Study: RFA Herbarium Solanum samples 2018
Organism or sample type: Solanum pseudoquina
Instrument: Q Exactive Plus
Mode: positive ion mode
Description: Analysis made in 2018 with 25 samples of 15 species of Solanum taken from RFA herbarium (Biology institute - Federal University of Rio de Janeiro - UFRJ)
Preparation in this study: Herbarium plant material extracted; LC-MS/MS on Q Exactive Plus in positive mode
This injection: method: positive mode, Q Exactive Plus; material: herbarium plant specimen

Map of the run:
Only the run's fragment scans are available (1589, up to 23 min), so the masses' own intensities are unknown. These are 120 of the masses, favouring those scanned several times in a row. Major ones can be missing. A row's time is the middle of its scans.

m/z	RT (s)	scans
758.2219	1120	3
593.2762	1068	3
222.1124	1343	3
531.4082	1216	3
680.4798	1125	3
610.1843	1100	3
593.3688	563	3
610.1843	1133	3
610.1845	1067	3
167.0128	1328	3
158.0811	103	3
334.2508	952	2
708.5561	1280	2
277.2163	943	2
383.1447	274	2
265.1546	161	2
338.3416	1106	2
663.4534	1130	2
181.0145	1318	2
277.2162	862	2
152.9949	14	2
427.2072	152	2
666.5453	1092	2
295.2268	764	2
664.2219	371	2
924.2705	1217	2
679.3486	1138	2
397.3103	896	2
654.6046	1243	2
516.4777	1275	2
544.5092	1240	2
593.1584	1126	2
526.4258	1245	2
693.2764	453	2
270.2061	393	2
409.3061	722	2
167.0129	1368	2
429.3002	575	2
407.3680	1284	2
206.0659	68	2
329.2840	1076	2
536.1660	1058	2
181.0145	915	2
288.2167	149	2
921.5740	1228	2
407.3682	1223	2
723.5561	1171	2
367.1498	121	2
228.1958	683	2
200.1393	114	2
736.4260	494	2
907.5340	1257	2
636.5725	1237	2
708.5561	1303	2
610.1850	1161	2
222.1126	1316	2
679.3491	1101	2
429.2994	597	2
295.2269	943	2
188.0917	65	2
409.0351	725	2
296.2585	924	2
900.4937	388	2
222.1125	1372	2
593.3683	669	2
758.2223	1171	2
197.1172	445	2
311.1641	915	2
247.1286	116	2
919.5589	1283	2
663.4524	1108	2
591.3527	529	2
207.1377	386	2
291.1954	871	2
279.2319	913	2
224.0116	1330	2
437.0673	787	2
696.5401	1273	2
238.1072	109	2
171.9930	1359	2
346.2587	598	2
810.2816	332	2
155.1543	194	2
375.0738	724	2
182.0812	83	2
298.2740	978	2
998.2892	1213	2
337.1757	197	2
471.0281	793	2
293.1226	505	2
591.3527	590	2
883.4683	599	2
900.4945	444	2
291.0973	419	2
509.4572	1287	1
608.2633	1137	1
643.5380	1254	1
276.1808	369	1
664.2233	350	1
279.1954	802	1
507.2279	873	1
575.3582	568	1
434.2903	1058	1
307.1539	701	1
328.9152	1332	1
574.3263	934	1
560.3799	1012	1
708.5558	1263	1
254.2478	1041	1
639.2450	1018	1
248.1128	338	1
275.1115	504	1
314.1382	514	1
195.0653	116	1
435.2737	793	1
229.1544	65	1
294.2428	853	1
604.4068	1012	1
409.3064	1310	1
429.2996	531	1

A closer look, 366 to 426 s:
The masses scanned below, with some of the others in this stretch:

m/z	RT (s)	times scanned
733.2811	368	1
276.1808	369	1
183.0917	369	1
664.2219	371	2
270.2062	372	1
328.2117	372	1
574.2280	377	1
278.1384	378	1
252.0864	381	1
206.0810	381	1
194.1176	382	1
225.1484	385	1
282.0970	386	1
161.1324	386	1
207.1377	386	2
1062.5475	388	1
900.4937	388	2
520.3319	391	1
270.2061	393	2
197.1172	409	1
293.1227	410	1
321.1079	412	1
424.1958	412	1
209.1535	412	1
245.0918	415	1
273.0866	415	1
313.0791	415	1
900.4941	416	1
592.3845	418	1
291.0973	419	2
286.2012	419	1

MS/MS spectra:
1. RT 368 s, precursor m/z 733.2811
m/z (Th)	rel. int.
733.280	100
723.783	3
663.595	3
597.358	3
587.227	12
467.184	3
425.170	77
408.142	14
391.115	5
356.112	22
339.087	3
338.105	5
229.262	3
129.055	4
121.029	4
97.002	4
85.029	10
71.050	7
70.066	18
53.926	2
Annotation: Tentative formulas, best first: C35H45N2O15+, score 0.25.

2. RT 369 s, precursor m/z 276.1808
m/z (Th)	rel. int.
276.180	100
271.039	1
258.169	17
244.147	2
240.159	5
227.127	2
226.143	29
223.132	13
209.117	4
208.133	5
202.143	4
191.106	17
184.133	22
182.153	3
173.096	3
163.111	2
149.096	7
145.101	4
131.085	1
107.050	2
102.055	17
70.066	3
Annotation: Likely formula C13H25NO5 ([M+H]+, ion C13H26NO5+). Confidence 0.90.
Peak assignments:
- 70.066: C4H8N+
- 102.055: C4H8NO2+
- 107.050: C7H7O+
- 131.085: C10H11+
- 145.101: C11H13+
- 149.096: C10H13O+
- 163.111: C11H15O+
- 173.096: C12H13O+
- 182.153: C11H20NO+ loss of C2H6O4
- 184.133: C10H18NO2+ loss of C3H8O3
- 191.106: C12H15O2+
- 202.143: C10H20NO3+ loss of C3H6O2
- 208.133: C12H18NO2+
- 209.117: C12H17O3+
- 223.132: C13H19O3+ loss of 2 H2O + NH3
- 226.143: C12H20NO3+
- 227.127: C12H19O4+
- 240.159: C13H22NO3+ loss of 2 H2O
- 258.169: C13H24NO4+ loss of H2O
- 276.180: precursor

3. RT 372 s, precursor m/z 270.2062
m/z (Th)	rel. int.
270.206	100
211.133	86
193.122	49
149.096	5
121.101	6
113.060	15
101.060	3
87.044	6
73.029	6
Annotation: Likely formula C15H28NO3 ([M]+, ion C15H28NO3+). Confidence 0.85.
Peak assignments:
- 73.029: C3H5O2+
- 87.044: C4H7O2+
- 113.060: C6H9O2+
- 121.101: C9H13+
- 193.122: C12H17O2+
- 211.133: C12H19O3+ loss of C3H9N
- 270.206: precursor

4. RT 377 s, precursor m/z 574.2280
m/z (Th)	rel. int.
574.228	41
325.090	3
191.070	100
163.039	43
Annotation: The ion is best explained as C29H36NO11+.
Peak assignments:
- 163.039: C9H7O3+
- 191.070: C11H11O3+
- 574.228: precursor

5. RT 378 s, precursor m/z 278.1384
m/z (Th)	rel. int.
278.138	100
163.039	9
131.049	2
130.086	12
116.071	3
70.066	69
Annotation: Likely formula C15H19NO4 ([M+H]+, ion C15H20NO4+). Confidence 0.96. Class: Carboxylic acids and derivatives.
Peak assignments:
- 70.066: C4H8N+
- 130.086: C6H12NO2+
- 163.039: C9H7O3+
- 278.138: precursor
Ranked candidates for C15H19NO4 [M+H]+:
- 0.21 COC(=O)C1CCCN1C(=O)C(O)Cc1ccccc1 (in silico)
- 0.79 other

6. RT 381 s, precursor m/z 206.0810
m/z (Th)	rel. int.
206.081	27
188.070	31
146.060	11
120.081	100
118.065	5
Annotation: The ion is C11H12NO3+. Confidence 1.00.
Peak assignments:
- 118.065: C8H8N+ loss of C3H4O3
- 120.081: C8H10N+ loss of C3H2O3
- 146.060: C9H8NO+ loss of C2H4O2
- 188.070: C11H10NO2+ loss of H2O
- 206.081: precursor

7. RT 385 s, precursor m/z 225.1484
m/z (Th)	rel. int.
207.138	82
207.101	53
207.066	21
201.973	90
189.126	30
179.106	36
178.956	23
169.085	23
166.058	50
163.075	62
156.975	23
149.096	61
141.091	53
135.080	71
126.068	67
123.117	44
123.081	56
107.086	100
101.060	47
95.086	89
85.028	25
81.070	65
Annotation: Likely formula C13H20O3 ([M+H]+, ion C13H21O3+). Confidence 0.82.
Peak assignments:
- 81.070: C6H9+
- 85.028: C4H5O2+
- 95.086: C7H11+
- 101.060: C5H9O2+
- 107.086: C8H11+
- 123.081: C8H11O+
- 123.117: C9H15+
- 135.080: C9H11O+ loss of C4H10O2
- 141.091: C8H13O2+ loss of C5H8O
- 149.096: C10H13O+ loss of C3H8O2
- 163.075: C10H11O2+
- 169.085: C9H13O3+ loss of C4H8
- 179.106: C11H15O2+ loss of C2H6O
- 207.138: C13H19O2+ loss of H2O

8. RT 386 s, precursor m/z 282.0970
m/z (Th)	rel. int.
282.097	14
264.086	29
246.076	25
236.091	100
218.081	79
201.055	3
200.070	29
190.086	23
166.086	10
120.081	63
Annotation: Likely formula C13H15NO6 ([M+H]+, ion C13H16NO6+). Confidence 0.98.
Peak assignments:
- 120.081: C8H10N+
- 166.086: C9H12NO2+
- 190.086: C11H12NO2+ loss of C2H4O4
- 200.070: C12H10NO2+
- 218.081: C12H12NO3+ loss of CH2O2 + H2O
- 236.091: C12H14NO4+ loss of CH2O2
- 246.076: C13H12NO4+ loss of 2 H2O
- 264.086: C13H14NO5+ loss of H2O
- 282.097: precursor
Ranked candidates for C13H15NO6 [M+H]+:
- 0.15 O=C(O)CC(O)C(=O)NC(Cc1ccccc1)C(=O)O (in silico)
- 0.07 O=C(CC(O)C(=O)O)NC(Cc1ccccc1)C(=O)O (in silico)
- 0.78 other

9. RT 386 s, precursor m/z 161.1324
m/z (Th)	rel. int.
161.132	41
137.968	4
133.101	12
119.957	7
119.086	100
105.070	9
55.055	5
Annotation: The ion is C12H17+. Confidence 1.00.
Peak assignments:
- 55.055: C4H7+
- 105.070: C8H9+ loss of C4H8
- 119.086: C9H11+ loss of C3H6
- 133.101: C10H13+ loss of C2H4
- 161.132: precursor

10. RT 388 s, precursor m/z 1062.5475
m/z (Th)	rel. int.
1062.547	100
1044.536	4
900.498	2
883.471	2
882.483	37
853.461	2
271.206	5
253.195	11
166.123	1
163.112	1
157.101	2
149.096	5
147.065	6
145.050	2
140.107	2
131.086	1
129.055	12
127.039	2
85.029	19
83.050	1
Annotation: Likely formula C51H83NO22 ([M+H]+, ion C51H84NO22+). Confidence 0.92. Class: Steroids and steroid derivatives.
Peak assignments:
- 85.029: C4H5O2+
- 127.039: C6H7O3+
- 129.055: C6H9O3+
- 140.107: C8H14NO+
- 145.050: C6H9O4+
- 147.065: C6H11O4+
- 149.096: C10H13O+
- 157.101: C12H13+
- 253.195: C19H25+
- 271.206: C19H27O+
- 853.461: C44H69O16+
- 882.483: C45H72NO16+
- 900.498: C45H74NO17+
- 1044.536: C51H82NO21+ loss of H2O
- 1062.547: precursor

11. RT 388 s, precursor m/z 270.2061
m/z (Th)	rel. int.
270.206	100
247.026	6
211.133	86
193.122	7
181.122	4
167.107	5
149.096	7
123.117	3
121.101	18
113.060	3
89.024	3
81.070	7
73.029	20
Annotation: Likely formula C15H28NO3 ([M]+, ion C15H28NO3+). Confidence 0.82.
Peak assignments:
- 73.029: C3H5O2+
- 81.070: C6H9+
- 121.101: C9H13+
- 167.107: C10H15O2+
- 181.122: C11H17O2+ loss of C4H11NO
- 193.122: C12H17O2+
- 211.133: C12H19O3+ loss of C3H9N
- 270.206: precursor

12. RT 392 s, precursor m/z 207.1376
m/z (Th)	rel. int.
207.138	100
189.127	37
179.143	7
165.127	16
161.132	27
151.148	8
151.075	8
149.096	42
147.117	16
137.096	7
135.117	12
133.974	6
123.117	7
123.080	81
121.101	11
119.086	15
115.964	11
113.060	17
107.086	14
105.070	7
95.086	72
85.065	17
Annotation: Elutes with scan 7, and the two masses fit one molecule, C13H20O3, as [M+H]+ there and [M+H-H2O]+ here. So this ion is probably C13H19O2+.
Peak assignments:
- 85.065: C5H9O+
- 95.086: C7H11+
- 105.070: C8H9+
- 107.086: C8H11+
- 113.060: C6H9O2+ loss of C7H10
- 119.086: C9H11+ loss of C4H8O2
- 121.101: C9H13+ loss of C4H6O2
- 123.080: C8H11O+ loss of C5H8O
- 123.117: C9H15+ loss of C4H4O2
- 135.117: C10H15+ loss of C3H4O2
- 137.096: C9H13O+ loss of C4H6O
- 147.117: C11H15+ loss of C2H4O2
- 149.096: C10H13O+ loss of C3H6O
- 151.075: C9H11O2+ loss of C4H8
- 151.148: C11H19+ loss of C2O2
- 161.132: C12H17+ loss of CH2O2
- 165.127: C11H17O+ loss of C2H2O
- 179.143: C12H19O+ loss of CO
- 189.127: C13H17O+ loss of H2O
- 207.138: precursor

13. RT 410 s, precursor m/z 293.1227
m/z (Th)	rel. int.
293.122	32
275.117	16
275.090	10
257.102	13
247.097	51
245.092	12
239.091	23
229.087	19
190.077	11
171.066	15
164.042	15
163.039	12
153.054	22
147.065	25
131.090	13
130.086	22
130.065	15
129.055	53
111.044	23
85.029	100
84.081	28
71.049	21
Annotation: Neutral losses: 2 H2O to 257.102, 3 H2O to 239.091, C6H10O4 to 147.065. Fragments with one fitting formula: 171.066 C8H11O4+, 147.065 C6H11O4+, 130.086 C6H12NO2+, 130.065 C9H8N+, 129.055 C6H9O3+, 111.044 C6H7O2+, 85.029 C4H5O2+, 84.081 C5H10N+, 71.049 C4H7O+. Commonly read as 84.081 (lysine or pipecolate immonium), though other structures fit.

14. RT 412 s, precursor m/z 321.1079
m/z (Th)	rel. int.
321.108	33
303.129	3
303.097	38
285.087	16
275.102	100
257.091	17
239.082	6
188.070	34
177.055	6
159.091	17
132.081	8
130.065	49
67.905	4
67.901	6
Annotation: Tentatively O=C(CC(O)C(=O)O)NC(Cc1c[nH]c2ccccc12)C(=O)O or a related isomer (C15H16N2O6, [M+H]+). Confidence 0.52. Class: Carboxylic acids and derivatives.
Peak assignments:
- 130.065: C9H8N+
- 132.081: C9H10N+
- 159.091: C10H11N2+
- 177.055: C10H9O3+
- 188.070: C11H10NO2+
- 239.082: C14H11N2O2+
- 257.091: C14H13N2O3+ loss of CH2O2 + H2O
- 275.102: C14H15N2O4+ loss of CH2O2
- 285.087: C15H13N2O4+ loss of 2 H2O
- 303.097: C15H15N2O5+ loss of H2O
- 321.108: precursor
Ranked candidates for C15H16N2O6 [M+H]+:
- 0.09 O=C(O)CC(O)C(=O)NC(Cc1c[nH]c2ccccc12)C(=O)O (in silico)
- 0.09 O=C(CC(O)C(=O)O)NC(Cc1c[nH]c2ccccc12)C(=O)O
- 0.82 other

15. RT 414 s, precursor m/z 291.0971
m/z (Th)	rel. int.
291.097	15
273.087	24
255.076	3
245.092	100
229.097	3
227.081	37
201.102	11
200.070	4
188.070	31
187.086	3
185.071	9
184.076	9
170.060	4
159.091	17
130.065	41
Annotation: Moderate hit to Malonyltryptophan, O=C(O)CC(=O)NC(Cc1c[nH]c2ccccc12)C(=O)O; C14H14N2O5 as [M+H]+. The formula is firmer than the structure. Class: Carboxylic acids and derivatives.
Peak assignments:
- 130.065: C9H8N+
- 159.091: C10H11N2+
- 188.070: C11H10NO2+
- 201.102: C12H13N2O+ loss of C2H2O4
- 227.081: C13H11N2O2+ loss of CH2O2 + H2O
- 229.097: C13H13N2O2+ loss of CH2O3
- 245.092: C13H13N2O3+ loss of CH2O2
- 255.076: C14H11N2O3+ loss of 2 H2O
- 273.087: C14H13N2O4+ loss of H2O
- 291.097: precursor

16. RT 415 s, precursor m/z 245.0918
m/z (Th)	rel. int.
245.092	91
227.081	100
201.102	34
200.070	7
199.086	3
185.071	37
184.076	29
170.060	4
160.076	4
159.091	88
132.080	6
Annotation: The ion is C13H13N2O3+. Confidence 1.00.
Peak assignments:
- 132.080: C9H10N+
- 159.091: C10H11N2+ loss of C3H2O3
- 160.076: C10H10NO+ loss of C3H3NO2
- 170.060: C11H8NO+ loss of C2H5NO2
- 184.076: C12H10NO+ loss of CH3NO2
- 185.071: C11H9N2O+ loss of C2H4O2
- 200.070: C12H10NO2+ loss of CH3NO
- 201.102: C12H13N2O+ loss of CO2
- 227.081: C13H11N2O2+ loss of H2O
- 245.092: precursor

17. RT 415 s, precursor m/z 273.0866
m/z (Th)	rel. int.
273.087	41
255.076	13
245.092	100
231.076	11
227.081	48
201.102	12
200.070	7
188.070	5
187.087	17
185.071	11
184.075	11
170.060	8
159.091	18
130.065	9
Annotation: Comes out with scan 15, and the two masses fit one molecule, C14H14N2O5, as [M+H]+ there and [M+H-H2O]+ here. That would make the ion C14H13N2O4+.
Peak assignments:
- 130.065: C9H8N+
- 159.091: C10H11N2+
- 170.060: C11H8NO+
- 184.075: C12H10NO+ loss of C2H3NO3
- 185.071: C11H9N2O+ loss of C3H4O3
- 187.087: C11H11N2O+ loss of C3H2O3
- 188.070: C11H10NO2+ loss of C3H3NO2
- 200.070: C12H10NO2+ loss of C2H3NO2
- 201.102: C12H13N2O+ loss of C2O3
- 227.081: C13H11N2O2+ loss of CH2O2
- 231.076: C12H11N2O3+ loss of C2H2O
- 245.092: C13H13N2O3+ loss of CO
- 255.076: C14H11N2O3+ loss of H2O
- 273.087: precursor

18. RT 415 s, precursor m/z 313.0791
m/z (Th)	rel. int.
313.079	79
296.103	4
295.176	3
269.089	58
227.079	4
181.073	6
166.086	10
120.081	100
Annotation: Elutes with scan 15, and together they fit one molecule, C14H14N2O5, as [M+H]+ there and [M+Na]+ here. That would make the ion C14H14N2NaO5+.
Peak assignments:
- 120.081: C8H10N+
- 166.086: C9H12NO2+
- 181.073: C10H10N2Na+
- 269.089: C13H14N2NaO3+ loss of CO2
- 313.079: precursor

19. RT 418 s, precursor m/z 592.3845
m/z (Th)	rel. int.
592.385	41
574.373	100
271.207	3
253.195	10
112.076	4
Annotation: The ion is C33H54NO8+. Confidence 0.99. Class: Steroids and steroid derivatives.
Peak assignments:
- 253.195: C19H25+
- 574.373: C33H52NO7+ loss of H2O
- 592.385: precursor

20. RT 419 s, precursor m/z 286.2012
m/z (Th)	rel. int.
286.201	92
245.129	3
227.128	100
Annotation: Ion formula probably C15H28NO4+. Confidence 0.88.
Peak assignments:
- 227.128: C12H19O4+ loss of C3H9N
- 286.201: precursor

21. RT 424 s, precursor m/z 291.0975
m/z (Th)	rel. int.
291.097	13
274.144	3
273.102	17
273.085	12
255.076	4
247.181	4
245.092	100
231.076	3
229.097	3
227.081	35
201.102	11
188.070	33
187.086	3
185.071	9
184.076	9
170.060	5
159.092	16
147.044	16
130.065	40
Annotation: Tentatively Malonyltryptophan, O=C(O)CC(=O)NC(Cc1c[nH]c2ccccc12)C(=O)O (C14H14N2O5, [M+H]+). Confidence 0.65. Class: Carboxylic acids and derivatives.
Peak assignments:
- 130.065: C9H8N+
- 147.044: C9H7O2+
- 159.092: C10H11N2+
- 170.060: C11H8NO+
- 184.076: C12H10NO+
- 185.071: C11H9N2O+
- 188.070: C11H10NO2+
- 201.102: C12H13N2O+ loss of C2H2O4
- 227.081: C13H11N2O2+ loss of CH2O2 + H2O
- 245.092: C13H13N2O3+ loss of CH2O2
- 291.097: precursor
Ranked candidates for C14H14N2O5 [M+H]+:
- 0.65 Malonyltryptophan, O=C(O)CC(=O)NC(Cc1c[nH]c2ccccc12)C(=O)O
- 0.35 other

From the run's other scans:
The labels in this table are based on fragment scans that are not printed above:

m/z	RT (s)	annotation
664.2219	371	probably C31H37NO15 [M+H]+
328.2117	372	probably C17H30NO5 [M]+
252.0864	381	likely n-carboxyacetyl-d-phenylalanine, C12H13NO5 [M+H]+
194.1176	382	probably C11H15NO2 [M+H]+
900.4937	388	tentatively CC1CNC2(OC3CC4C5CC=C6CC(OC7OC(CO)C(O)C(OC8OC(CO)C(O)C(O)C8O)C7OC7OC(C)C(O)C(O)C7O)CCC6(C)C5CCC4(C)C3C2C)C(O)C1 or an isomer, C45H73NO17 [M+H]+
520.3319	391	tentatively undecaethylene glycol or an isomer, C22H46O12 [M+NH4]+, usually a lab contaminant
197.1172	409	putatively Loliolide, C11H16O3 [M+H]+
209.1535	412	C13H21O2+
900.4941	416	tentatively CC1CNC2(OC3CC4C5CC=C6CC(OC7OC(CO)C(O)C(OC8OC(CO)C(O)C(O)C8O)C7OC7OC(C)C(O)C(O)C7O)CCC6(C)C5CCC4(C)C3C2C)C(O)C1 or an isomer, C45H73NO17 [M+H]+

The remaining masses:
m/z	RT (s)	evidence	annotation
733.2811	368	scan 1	unlabelled
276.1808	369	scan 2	probably C13H25NO5 [M+H]+
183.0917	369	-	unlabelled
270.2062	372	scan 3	probably C15H28NO3 [M]+
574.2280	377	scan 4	C29H36NO11+
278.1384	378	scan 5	probably C15H19NO4 [M+H]+
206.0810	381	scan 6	C11H12NO3+
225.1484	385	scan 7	probably C13H20O3 [M+H]+
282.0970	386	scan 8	probably C13H15NO6 [M+H]+
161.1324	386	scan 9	C12H17+
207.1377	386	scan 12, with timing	probably [M+H-H2O]+ of the molecule that gives 225.1484 (C13H20O3)
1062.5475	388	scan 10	probably C51H83NO22 [M+H]+
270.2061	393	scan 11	probably C15H28NO3 [M]+
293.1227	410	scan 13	unlabelled
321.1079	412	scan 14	tentatively O=C(CC(O)C(=O)O)NC(Cc1c[nH]c2ccccc12)C(=O)O or an isomer, C15H16N2O6 [M+H]+
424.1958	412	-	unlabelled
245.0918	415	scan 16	C13H13N2O3+
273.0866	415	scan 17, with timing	probably [M+H-H2O]+ of the molecule that gives 291.0973 (tentatively Malonyltryptophan or an isomer)
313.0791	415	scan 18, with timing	probably [M+Na]+ of the molecule that gives 291.0973 (tentatively Malonyltryptophan or an isomer)
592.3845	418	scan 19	C33H54NO8+
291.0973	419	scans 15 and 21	tentatively Malonyltryptophan or an isomer, C14H14N2O5 [M+H]+
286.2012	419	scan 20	tentatively C15H28NO4+

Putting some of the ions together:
- At 385 s, 2 masses probably come from one molecule, C13H20O3: 225.1484 [M+H]+ and 207.1377 [M+H-H2O]+.
- At 419 s, 3 masses probably come from one molecule, tentatively Malonyltryptophan or an isomer (C14H14N2O5): 291.0973 [M+H]+, 313.0791 [M+Na]+ and 273.0866 [M+H-H2O]+.